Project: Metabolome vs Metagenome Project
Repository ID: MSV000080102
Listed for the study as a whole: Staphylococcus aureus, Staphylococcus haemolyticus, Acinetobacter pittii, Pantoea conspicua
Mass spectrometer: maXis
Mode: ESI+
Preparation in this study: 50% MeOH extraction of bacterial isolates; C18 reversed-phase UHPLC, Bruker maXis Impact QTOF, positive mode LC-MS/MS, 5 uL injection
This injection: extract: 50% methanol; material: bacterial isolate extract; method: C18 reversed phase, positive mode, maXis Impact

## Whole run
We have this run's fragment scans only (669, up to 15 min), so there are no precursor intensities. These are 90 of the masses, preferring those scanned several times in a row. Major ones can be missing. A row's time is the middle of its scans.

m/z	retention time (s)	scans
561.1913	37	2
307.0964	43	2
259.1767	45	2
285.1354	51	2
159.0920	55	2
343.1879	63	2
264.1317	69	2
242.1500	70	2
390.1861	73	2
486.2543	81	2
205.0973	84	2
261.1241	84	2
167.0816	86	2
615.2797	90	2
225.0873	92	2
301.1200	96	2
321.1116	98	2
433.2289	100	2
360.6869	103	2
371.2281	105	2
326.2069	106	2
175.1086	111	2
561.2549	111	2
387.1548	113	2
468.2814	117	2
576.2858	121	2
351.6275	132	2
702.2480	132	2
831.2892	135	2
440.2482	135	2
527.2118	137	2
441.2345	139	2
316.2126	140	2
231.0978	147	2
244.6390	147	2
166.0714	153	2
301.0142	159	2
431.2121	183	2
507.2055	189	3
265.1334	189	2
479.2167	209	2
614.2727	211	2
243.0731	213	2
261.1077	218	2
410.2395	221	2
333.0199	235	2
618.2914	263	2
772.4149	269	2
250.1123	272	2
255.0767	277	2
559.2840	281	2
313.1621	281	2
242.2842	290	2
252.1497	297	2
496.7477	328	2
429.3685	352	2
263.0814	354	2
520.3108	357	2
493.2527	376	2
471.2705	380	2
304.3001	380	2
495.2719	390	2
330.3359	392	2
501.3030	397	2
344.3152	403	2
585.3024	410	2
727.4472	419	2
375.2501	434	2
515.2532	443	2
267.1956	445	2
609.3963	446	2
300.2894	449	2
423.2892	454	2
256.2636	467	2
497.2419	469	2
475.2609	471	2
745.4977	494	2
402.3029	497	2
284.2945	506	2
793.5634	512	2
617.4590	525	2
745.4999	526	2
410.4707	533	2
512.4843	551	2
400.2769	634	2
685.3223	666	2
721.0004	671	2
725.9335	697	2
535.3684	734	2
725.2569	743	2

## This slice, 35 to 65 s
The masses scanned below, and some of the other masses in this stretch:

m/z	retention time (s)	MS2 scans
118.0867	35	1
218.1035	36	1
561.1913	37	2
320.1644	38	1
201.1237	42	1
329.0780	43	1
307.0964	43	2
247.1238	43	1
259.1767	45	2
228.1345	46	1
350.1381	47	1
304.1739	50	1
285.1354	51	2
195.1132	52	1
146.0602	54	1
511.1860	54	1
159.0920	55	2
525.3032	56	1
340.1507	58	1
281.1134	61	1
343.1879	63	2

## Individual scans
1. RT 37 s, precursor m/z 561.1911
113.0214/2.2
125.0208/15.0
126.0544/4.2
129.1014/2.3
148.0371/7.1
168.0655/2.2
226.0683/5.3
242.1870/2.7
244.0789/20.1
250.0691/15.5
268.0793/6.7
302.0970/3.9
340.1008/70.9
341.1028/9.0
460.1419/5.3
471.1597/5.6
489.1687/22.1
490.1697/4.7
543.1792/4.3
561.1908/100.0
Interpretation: C21H34N2NaO14+; most likely C21H34N2O14 as [M+Na]+. No structure assigned. Confidence 0.98.
Peak assignments:
- 125.0208: C4H6NaO3+
- 126.0544: C6H8NO2+
- 148.0371: C6H7NNaO2+
- 226.0683: C8H13NNaO5+
- 244.0789: C8H15NNaO6+
- 268.0793: C10H15NNaO6+
- 543.1792: C21H32N2NaO13+ loss of H2O
- 561.1908: precursor
Structure candidates for C21H34N2O14 [M+Na]+, most likely first:
- 0.13 CC(=O)NC1C(O)OC(CO)C(OC2OC(COC(C)=O)C(O)C(OC(C)C(=O)O)C2NC(C)=O)C1O (in silico)
- 0.12 (NAG)(DAM)-None, CC(=O)NC1C(OC2C(COC(C)=O)OC(O)C(NC(C)=O)C2OC(C)C(=O)O)OC(CO)C(O)C1O
- 0.04 (DAG)(NAM)-None, CC(=O)NC1C(OC2C(CO)OC(O)C(NC(C)=O)C2OC(C)C(=O)O)OC(COC(C)=O)C(O)C1O
- 0.71 other

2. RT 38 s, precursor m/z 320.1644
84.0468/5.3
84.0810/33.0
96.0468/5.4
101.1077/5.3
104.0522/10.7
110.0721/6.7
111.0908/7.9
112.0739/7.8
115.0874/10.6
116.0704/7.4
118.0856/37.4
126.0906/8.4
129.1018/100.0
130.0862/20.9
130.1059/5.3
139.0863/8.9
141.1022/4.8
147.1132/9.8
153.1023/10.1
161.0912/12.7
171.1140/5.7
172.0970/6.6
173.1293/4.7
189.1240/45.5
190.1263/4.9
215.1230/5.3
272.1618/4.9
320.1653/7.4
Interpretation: C13H26N3O4S+; most likely C13H25N3O4S as [M+H]+. No structure assigned. Confidence 0.93. Class: Carboxylic acids and derivatives.
Peak assignments:
- 84.0810: C5H10N+
- 101.1077: C5H13N2+
- 104.0522: C4H10NS+
- 110.0721: C5H8N3+
- 111.0908: C6H11N2+
- 115.0874: C5H11N2O+
- 116.0704: C5H10NO2+
- 118.0856: C5H12NO2+
- 126.0906: C7H12NO+
- 129.1018: C6H13N2O+
- 130.0862: C6H12NO2+
- 139.0863: C7H11N2O+
- 141.1022: C7H13N2O+
- 147.1132: C6H15N2O2+
- 153.1023: C8H13N2O+
- 161.0912: C6H13N2O3+
- 172.0970: C8H14NO3+
- 173.1293: C8H17N2O2+
- 189.1240: C8H17N2O3+
- 272.1618: C12H22N3O4+ loss of CH4S
- 320.1653: precursor

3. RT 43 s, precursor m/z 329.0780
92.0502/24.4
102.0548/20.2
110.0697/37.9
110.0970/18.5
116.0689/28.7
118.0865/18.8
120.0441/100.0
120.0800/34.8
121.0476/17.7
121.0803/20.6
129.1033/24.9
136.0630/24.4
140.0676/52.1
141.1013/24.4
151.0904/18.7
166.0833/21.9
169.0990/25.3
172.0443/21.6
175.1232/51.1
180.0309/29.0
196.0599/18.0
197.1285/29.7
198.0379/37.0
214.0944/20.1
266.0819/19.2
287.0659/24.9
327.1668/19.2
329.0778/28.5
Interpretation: C11H18N2NaO6S+; most likely C11H18N2O6S as [M+Na]+. No structure assigned. Confidence 0.92. Class: Carboxylic acids and derivatives. This ion alone may not settle the call.
Peak assignments:
- 92.0502: C6H6N+
- 102.0548: C4H8NO2+
- 110.0970: C7H12N+
- 118.0865: C5H12NO2+
- 120.0441: C7H6NO+
- 120.0800: C8H10N+
- 136.0630: C7H8N2O+•
- 140.0676: C5H11NNaO2+
- 141.1013: C7H13N2O+
- 151.0904: C5H15N2OS+
- 166.0833: C7H13NNaO2+
- 175.1232: C11H15N2+
- 196.0599: C9H10NO4+
- 197.1285: C10H17N2O2+
- 198.0379: C6H9NNaO5+
- 214.0944: C9H14N2O4+•
- 287.0659: C9H16N2NaO5S+ loss of C2H2O
- 329.0778: precursor

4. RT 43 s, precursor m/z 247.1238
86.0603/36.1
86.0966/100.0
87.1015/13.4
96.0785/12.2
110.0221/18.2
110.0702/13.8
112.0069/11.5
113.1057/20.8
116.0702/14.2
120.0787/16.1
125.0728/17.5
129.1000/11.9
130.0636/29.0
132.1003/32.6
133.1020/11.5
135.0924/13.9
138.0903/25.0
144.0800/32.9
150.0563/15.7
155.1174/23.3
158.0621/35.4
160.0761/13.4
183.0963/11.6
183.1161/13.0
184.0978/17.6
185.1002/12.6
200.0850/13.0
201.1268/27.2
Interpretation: Low-mass fragments fit 144.0800 C10H10N+, 116.0702 C5H10NO2+, 86.0966 C5H12N+, 86.0603 C4H8NO+. Often a marker: 86.0966 (leucine or isoleucine immonium); isomers are possible. No confident formula. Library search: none.

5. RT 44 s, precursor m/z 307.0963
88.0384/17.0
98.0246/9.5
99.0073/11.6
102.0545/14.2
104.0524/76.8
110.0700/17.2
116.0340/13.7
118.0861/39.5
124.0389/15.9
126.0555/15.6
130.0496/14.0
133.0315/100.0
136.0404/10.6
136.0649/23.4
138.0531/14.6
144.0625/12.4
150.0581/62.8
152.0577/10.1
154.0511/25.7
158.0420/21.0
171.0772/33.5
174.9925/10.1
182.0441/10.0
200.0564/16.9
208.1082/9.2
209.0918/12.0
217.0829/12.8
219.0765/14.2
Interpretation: Appears at about the same time as scan 3, and together they fit one molecule, C11H18N2O6S, as [M+Na]+ there and [M+H]+ here. The ion is then C11H19N2O6S+.
Peak assignments:
- 88.0384: C3H6NO2+
- 99.0073: C4H3O3+
- 102.0545: C4H8NO2+
- 104.0524: C4H10NS+
- 116.0340: C4H6NO3+
- 118.0861: C5H12NO2+
- 124.0389: C6H6NO2+
- 126.0555: C6H8NO2+
- 130.0496: C5H8NO3+
- 133.0315: C5H9O2S+
- 150.0581: C5H12NO2S+
- 152.0577: C7H8N2O2+•
- 171.0772: C7H11N2O3+
- 174.9925: C5H5NO4S+•
- 182.0441: C8H8NO4+
- 209.0918: C10H13N2O3+
- 217.0829: C8H13N2O5+ loss of C3H6OS
- 219.0765: C11H11N2O3+
Structure candidates for C11H18N2O6S [M+H]+, most likely first:
- 0.13 CSCCC(NC(=O)C(CC(=O)O)NC(C)=O)C(=O)O
- 0.11 CSCCC(NC(=O)CC(NC(C)=O)C(=O)O)C(=O)O (in silico)
- 0.76 other

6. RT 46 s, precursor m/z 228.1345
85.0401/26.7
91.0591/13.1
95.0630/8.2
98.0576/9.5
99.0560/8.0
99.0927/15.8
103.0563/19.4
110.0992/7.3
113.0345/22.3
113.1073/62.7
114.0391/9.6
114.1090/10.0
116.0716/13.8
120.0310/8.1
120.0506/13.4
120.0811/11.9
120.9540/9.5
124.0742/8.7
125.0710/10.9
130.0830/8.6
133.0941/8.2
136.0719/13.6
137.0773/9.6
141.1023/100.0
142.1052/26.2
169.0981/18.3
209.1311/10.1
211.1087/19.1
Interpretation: C10H18N3O3+; most likely C10H17N3O3 as [M+H]+. No structure assigned. Confidence 0.80.
Peak assignments:
- 85.0401: C3H5N2O+
- 99.0560: C4H7N2O+
- 113.0345: C4H5N2O2+
- 113.1073: C6H13N2+
- 120.0811: C8H10N+
- 125.0710: C6H9N2O+
- 136.0719: C3H10N3O3+ loss of C7H8
- 141.1023: C7H13N2O+ loss of C3H5NO2
- 211.1087: C10H15N2O3+ loss of NH3

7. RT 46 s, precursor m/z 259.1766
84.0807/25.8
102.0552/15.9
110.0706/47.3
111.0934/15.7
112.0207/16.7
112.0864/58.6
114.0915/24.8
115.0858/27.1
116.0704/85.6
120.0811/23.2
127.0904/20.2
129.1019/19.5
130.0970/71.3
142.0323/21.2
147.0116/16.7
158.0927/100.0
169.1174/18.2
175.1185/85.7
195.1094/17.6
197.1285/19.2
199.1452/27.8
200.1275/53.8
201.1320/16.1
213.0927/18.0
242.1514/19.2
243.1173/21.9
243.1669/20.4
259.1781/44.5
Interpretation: C11H23N4O3+; most likely C11H22N4O3 as [M+H]+. No structure assigned. Confidence 0.92.
Peak assignments:
- 84.0807: C5H10N+
- 102.0552: C4H8NO2+
- 110.0706: C5H8N3+
- 112.0864: C5H10N3+
- 114.0915: C6H12NO+
- 115.0858: C5H11N2O+
- 116.0704: C5H10NO2+
- 120.0811: C8H10N+
- 129.1019: C6H13N2O+
- 130.0970: C5H12N3O+
- 158.0927: C6H12N3O2+
- 175.1185: C6H15N4O2+ loss of C5H8O
- 197.1285: C10H17N2O2+ loss of CH6N2O
- 200.1275: C10H18NO3+ loss of CH5N3
- 259.1781: precursor
Structure candidates for C11H22N4O3 [M+H]+, most likely first:
- 0.09 Arg-C5:0, CCCCC(=O)NC(CCCNC(=N)N)C(=O)O (in silico)
- 0.05 CC(C)CC(=O)NC(CCCNC(=N)N)C(=O)O (in silico)
- 0.86 other

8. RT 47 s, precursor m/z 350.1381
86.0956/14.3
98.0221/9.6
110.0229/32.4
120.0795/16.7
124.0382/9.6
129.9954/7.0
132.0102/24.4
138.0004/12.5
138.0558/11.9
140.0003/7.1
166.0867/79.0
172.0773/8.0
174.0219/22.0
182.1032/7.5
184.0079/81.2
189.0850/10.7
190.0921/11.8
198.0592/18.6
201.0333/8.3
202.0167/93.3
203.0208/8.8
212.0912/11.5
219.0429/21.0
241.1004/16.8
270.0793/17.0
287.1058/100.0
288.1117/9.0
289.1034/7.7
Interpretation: Tentative composition C13H24N3O6S+. Confidence 0.59.
Peak assignments:
- 86.0956: C5H12N+
- 110.0229: C5H4NO2+
- 124.0382: C6H6NO2+
- 129.9954: C4H4NO2S+
- 138.0004: C6H4NOS+
- 140.0003: C2H6NO4S+
- 166.0867: C9H12NO2+
- 174.0219: C6H8NO3S+
- 182.1032: C6H16NO5+
- 198.0592: C9H12NO2S+
- 201.0333: C7H9N2O3S+
- 202.0167: C7H8NO4S+
- 212.0912: C10H14NO4+
- 219.0429: C7H11N2O4S+
- 241.1004: C11H17N2O2S+
- 270.0793: C12H16NO4S+
- 287.1058: C12H19N2O4S+ loss of CH5NO2

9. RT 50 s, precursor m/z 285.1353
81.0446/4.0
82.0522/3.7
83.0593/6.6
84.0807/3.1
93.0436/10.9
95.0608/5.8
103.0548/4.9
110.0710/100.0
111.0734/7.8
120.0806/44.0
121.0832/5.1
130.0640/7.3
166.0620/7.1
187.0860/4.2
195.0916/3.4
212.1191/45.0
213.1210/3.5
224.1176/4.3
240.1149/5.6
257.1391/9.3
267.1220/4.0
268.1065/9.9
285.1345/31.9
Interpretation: Composition C15H17N4O2+; not identified further. Confidence 1.00. Class: Carboxylic acids and derivatives.
Peak assignments:
- 83.0593: C4H7N2+
- 93.0436: C5H5N2+
- 95.0608: C5H7N2+
- 103.0548: C8H7+
- 110.0710: C5H8N3+
- 120.0806: C8H10N+
- 130.0640: C9H8N+
- 187.0860: C11H11N2O+ loss of C4H6N2O
- 224.1176: C14H14N3+ loss of CH3NO2
- 257.1391: C14H17N4O+ loss of CO
- 268.1065: C15H14N3O2+ loss of NH3
- 285.1345: precursor
Structure candidates, most likely first:
- 0.49 CYCLO(-HIS-PHE), O=C1NC(Cc2cnc[nH]2)C(=O)NC1Cc1ccccc1 as [M+H]+
- 0.14 Phe-his, NC(Cc1ccccc1)C(=O)NC(Cc1cnc[nH]1)C(=O)O as [M+H-H2O]+
- 0.37 other

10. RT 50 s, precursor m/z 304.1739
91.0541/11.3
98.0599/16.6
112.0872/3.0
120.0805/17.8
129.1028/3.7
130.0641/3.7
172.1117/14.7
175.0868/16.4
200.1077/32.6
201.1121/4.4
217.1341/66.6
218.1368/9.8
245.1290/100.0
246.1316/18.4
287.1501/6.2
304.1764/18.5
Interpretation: Low-mass fragments fit 172.1117 C12H14N+, 120.0805 C8H10N+, 91.0541 C7H7+. Often a marker: 120.0805 (phenylalanine immonium); isomers are possible. No confident formula. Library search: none.

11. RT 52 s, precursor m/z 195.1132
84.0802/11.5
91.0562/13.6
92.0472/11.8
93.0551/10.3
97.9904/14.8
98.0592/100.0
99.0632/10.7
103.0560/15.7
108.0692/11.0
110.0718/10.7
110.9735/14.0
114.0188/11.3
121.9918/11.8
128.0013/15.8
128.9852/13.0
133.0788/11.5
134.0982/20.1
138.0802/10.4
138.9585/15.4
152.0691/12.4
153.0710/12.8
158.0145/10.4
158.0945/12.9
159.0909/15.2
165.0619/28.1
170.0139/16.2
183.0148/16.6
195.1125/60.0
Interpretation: Tentative composition C10H15N2O2+. Some main peaks are unassigned, so the spectrum may be mixed.

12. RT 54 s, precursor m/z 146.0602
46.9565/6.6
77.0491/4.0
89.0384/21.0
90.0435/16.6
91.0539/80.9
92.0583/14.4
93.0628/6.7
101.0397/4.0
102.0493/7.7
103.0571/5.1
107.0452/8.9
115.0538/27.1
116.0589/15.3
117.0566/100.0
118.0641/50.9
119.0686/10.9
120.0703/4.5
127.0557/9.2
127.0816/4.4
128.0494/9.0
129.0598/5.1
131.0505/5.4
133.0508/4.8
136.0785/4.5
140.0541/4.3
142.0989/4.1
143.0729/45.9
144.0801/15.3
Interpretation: Composition C9H8NO+; not identified further. Confidence 1.00.
Peak assignments:
- 89.0384: C7H5+ loss of C2H3NO
- 91.0539: C7H7+ loss of C2HNO
- 117.0566: C8H7N+•
- 118.0641: C8H8N+ loss of CO
- 128.0494: C9H6N+ loss of H2O

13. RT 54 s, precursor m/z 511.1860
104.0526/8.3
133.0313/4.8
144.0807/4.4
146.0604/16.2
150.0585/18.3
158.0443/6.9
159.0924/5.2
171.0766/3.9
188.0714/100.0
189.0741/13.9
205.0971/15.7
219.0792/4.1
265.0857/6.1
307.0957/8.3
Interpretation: Tentative composition C22H31N4O8S+. Confidence 0.51.
Peak assignments:
- 104.0526: C4H10NS+
- 133.0313: C5H9O2S+
- 144.0807: C10H10N+
- 146.0604: C9H8NO+
- 150.0585: C5H12NO2S+
- 158.0443: C6H8NO4+
- 159.0924: C10H11N2+
- 188.0714: C11H10NO2+
- 205.0971: C11H13N2O2+

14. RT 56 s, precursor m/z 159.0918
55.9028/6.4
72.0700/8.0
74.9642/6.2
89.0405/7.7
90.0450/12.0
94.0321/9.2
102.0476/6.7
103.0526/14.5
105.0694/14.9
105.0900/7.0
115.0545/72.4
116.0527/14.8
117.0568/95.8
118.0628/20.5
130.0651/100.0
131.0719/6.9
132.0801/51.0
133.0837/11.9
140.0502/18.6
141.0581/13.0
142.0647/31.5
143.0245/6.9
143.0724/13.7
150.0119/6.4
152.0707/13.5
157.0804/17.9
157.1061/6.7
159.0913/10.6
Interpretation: C10H11N2+; most likely C10H10N2 as [M+H]+. No structure assigned. Confidence 0.92. Class: Indoles and derivatives.
Peak assignments:
- 105.0694: C8H9+ loss of C2H2N2
- 115.0545: C9H7+ loss of CH4N2
- 117.0568: C8H7N+•
- 130.0651: C9H8N+ loss of CH3N
- 132.0801: C9H10N+ loss of HCN
- 141.0581: C10H7N+•
- 142.0647: C10H8N+ loss of NH3
- 143.0724: C10H9N+•
- 159.0913: precursor
Structure candidates for C10H10N2 [M+H]+, most likely first:
- 0.39 1,2,3,4-tetrahydropyrrolo[2,3-b]indole, c1ccc2c3c([nH]c2c1)NCC3
- 0.10 3-(aziridin-2-yl)-1H-indole, c1ccc2c(C3CN3)c[nH]c2c1
- 0.06 2-(1H-indol-3-yl)ethanimine, N=CCc1c[nH]c2ccccc12
- 0.45 other

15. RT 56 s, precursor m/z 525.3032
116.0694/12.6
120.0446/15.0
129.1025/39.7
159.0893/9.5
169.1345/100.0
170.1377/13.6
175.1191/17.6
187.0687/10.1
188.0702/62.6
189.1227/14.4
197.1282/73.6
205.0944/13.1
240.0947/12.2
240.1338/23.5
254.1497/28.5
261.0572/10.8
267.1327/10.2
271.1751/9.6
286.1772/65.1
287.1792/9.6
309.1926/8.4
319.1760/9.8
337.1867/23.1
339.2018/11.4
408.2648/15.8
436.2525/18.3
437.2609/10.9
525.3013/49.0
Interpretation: C24H41N6O7+; most likely C24H40N6O7 as [M+H]+. No structure assigned. Confidence 0.89.
Peak assignments:
- 120.0446: C7H6NO+
- 129.1025: C6H13N2O+
- 175.1191: C6H15N4O2+
- 187.0687: C5H9N5O3+•
- 188.0702: C11H10NO2+
- 189.1227: C8H17N2O3+
- 197.1282: C10H17N2O2+
- 240.1338: C11H18N3O3+
- 254.1497: C12H20N3O3+
- 261.0572: C6H9N6O6+
- 267.1327: C13H19N2O4+
- 271.1751: C12H23N4O3+
- 309.1926: C15H25N4O3+
- 337.1867: C16H25N4O4+
- 339.2018: C16H27N4O4+
- 408.2648: C23H32N6O+•
- 436.2525: C21H34N5O5+ loss of C3H7NO2
- 437.2609: C21H35N5O5+•
- 525.3013: precursor

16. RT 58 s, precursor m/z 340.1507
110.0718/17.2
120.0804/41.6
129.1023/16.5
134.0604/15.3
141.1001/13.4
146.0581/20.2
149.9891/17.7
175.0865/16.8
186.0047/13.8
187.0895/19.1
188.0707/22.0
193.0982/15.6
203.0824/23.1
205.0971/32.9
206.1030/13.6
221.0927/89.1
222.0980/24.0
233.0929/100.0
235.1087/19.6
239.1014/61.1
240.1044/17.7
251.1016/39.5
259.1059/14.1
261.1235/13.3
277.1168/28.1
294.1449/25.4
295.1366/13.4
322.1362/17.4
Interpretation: C15H22N3O6+; most likely C15H21N3O6 as [M+H]+. No structure assigned. Confidence 0.77.
Peak assignments:
- 110.0718: C5H8N3+
- 120.0804: C8H10N+
- 129.1023: C6H13N2O+
- 134.0604: C8H8NO+
- 175.0865: C10H11N2O+
- 188.0707: C11H10NO2+
- 203.0824: C11H11N2O2+
- 205.0971: C11H13N2O2+
- 221.0927: C11H13N2O3+
- 233.0929: C12H13N2O3+
- 235.1087: C12H15N2O3+
- 239.1014: C11H15N2O4+
- 251.1016: C12H15N2O4+ loss of C3H7NO2
- 259.1059: C14H15N2O3+
- 261.1235: C14H17N2O3+ loss of CH5NO3
- 277.1168: C14H17N2O4+ loss of CH5NO2
- 294.1449: C14H20N3O4+ loss of CH2O2

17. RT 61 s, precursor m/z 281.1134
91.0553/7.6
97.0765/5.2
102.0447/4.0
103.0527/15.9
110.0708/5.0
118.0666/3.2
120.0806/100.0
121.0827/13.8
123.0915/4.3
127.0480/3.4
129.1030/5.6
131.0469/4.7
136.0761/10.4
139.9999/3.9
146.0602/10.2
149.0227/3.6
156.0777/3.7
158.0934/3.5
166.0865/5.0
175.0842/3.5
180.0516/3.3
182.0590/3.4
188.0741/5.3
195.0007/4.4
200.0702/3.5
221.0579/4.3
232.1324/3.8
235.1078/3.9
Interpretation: C13H17N2O5+; most likely C13H16N2O5 as [M+H]+. No structure assigned. Confidence 0.90.
Peak assignments:
- 97.0765: C5H9N2+
- 120.0806: C8H10N+
- 123.0915: C7H11N2+
- 129.1030: C6H13N2O+
- 136.0761: C8H10NO+
- 146.0602: C9H8NO+
- 166.0865: C9H12NO2+
Structure candidates for C13H16N2O5 [M+H]+, most likely first:
- 0.23 H-phe-asp-oh, NC(Cc1ccccc1)C(=O)NC(CC(=O)O)C(=O)O
- 0.04 Asp-Phe, NC(CC(=O)O)C(=O)NC(Cc1ccccc1)C(=O)O
- 0.03 CC(NC(=O)NC(Cc1ccccc1)C(=O)O)C(=O)O (in silico)
- 0.70 other

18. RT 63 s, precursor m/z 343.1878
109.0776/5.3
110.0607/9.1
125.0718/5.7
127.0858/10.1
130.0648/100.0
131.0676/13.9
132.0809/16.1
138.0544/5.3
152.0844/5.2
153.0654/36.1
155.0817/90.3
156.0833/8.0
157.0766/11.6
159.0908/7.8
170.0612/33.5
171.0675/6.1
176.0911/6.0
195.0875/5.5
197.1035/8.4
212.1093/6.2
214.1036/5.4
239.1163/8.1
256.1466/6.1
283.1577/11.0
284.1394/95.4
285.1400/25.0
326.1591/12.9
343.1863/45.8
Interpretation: Tentatively NC(N)=NCCCC1NC(=O)C(Cc2c[nH]c3ccccc23)NC1=O or a related isomer (C17H22N6O2, [M+H]+). Confidence 0.52.
Peak assignments:
- 110.0607: C6H8NO+
- 125.0718: C6H9N2O+
- 127.0858: C6H11N2O+
- 130.0648: C9H8N+
- 132.0809: C9H10N+
- 138.0544: C7H8NO2+
- 153.0654: C7H9N2O2+
- 155.0817: C7H11N2O2+
- 157.0766: C10H9N2+
- 159.0908: C10H11N2+
- 195.0875: C8H11N4O2+
- 197.1035: C8H13N4O2+
- 284.1394: C16H18N3O2+ loss of CH5N3
- 326.1591: C17H20N5O2+ loss of NH3
- 343.1863: precursor

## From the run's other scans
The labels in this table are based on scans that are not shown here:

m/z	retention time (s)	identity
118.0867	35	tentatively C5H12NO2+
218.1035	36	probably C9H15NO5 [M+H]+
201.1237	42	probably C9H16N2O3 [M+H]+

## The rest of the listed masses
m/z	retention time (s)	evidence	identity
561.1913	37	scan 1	probably C21H34N2O14 [M+Na]+
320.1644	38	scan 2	probably C13H25N3O4S [M+H]+
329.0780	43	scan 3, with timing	probably [M+Na]+ of the molecule that gives 307.0964 (C11H18N2O6S)
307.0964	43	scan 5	probably C11H18N2O6S [M+H]+
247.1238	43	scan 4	unassigned
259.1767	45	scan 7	probably C11H22N4O3 [M+H]+
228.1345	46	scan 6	probably C10H17N3O3 [M+H]+
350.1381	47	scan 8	tentatively C13H24N3O6S+
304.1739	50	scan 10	unassigned
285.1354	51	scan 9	C15H17N4O2+
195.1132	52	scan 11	tentatively C10H15N2O2+ (the spectrum may be mixed)
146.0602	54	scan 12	C9H8NO+
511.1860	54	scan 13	tentatively C22H31N4O8S+
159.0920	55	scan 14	probably C10H10N2 [M+H]+
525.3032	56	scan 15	probably C24H40N6O7 [M+H]+
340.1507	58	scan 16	probably C15H21N3O6 [M+H]+
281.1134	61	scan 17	probably C13H16N2O5 [M+H]+
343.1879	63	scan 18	tentatively NC(N)=NCCCC1NC(=O)C(Cc2c[nH]c3ccccc23)NC1=O or an isomer, C17H22N6O2 [M+H]+

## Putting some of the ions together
- At 43 s, 2 masses probably come from one molecule, C11H18N2O6S: 307.0964 [M+H]+ and 329.0780 [M+Na]+.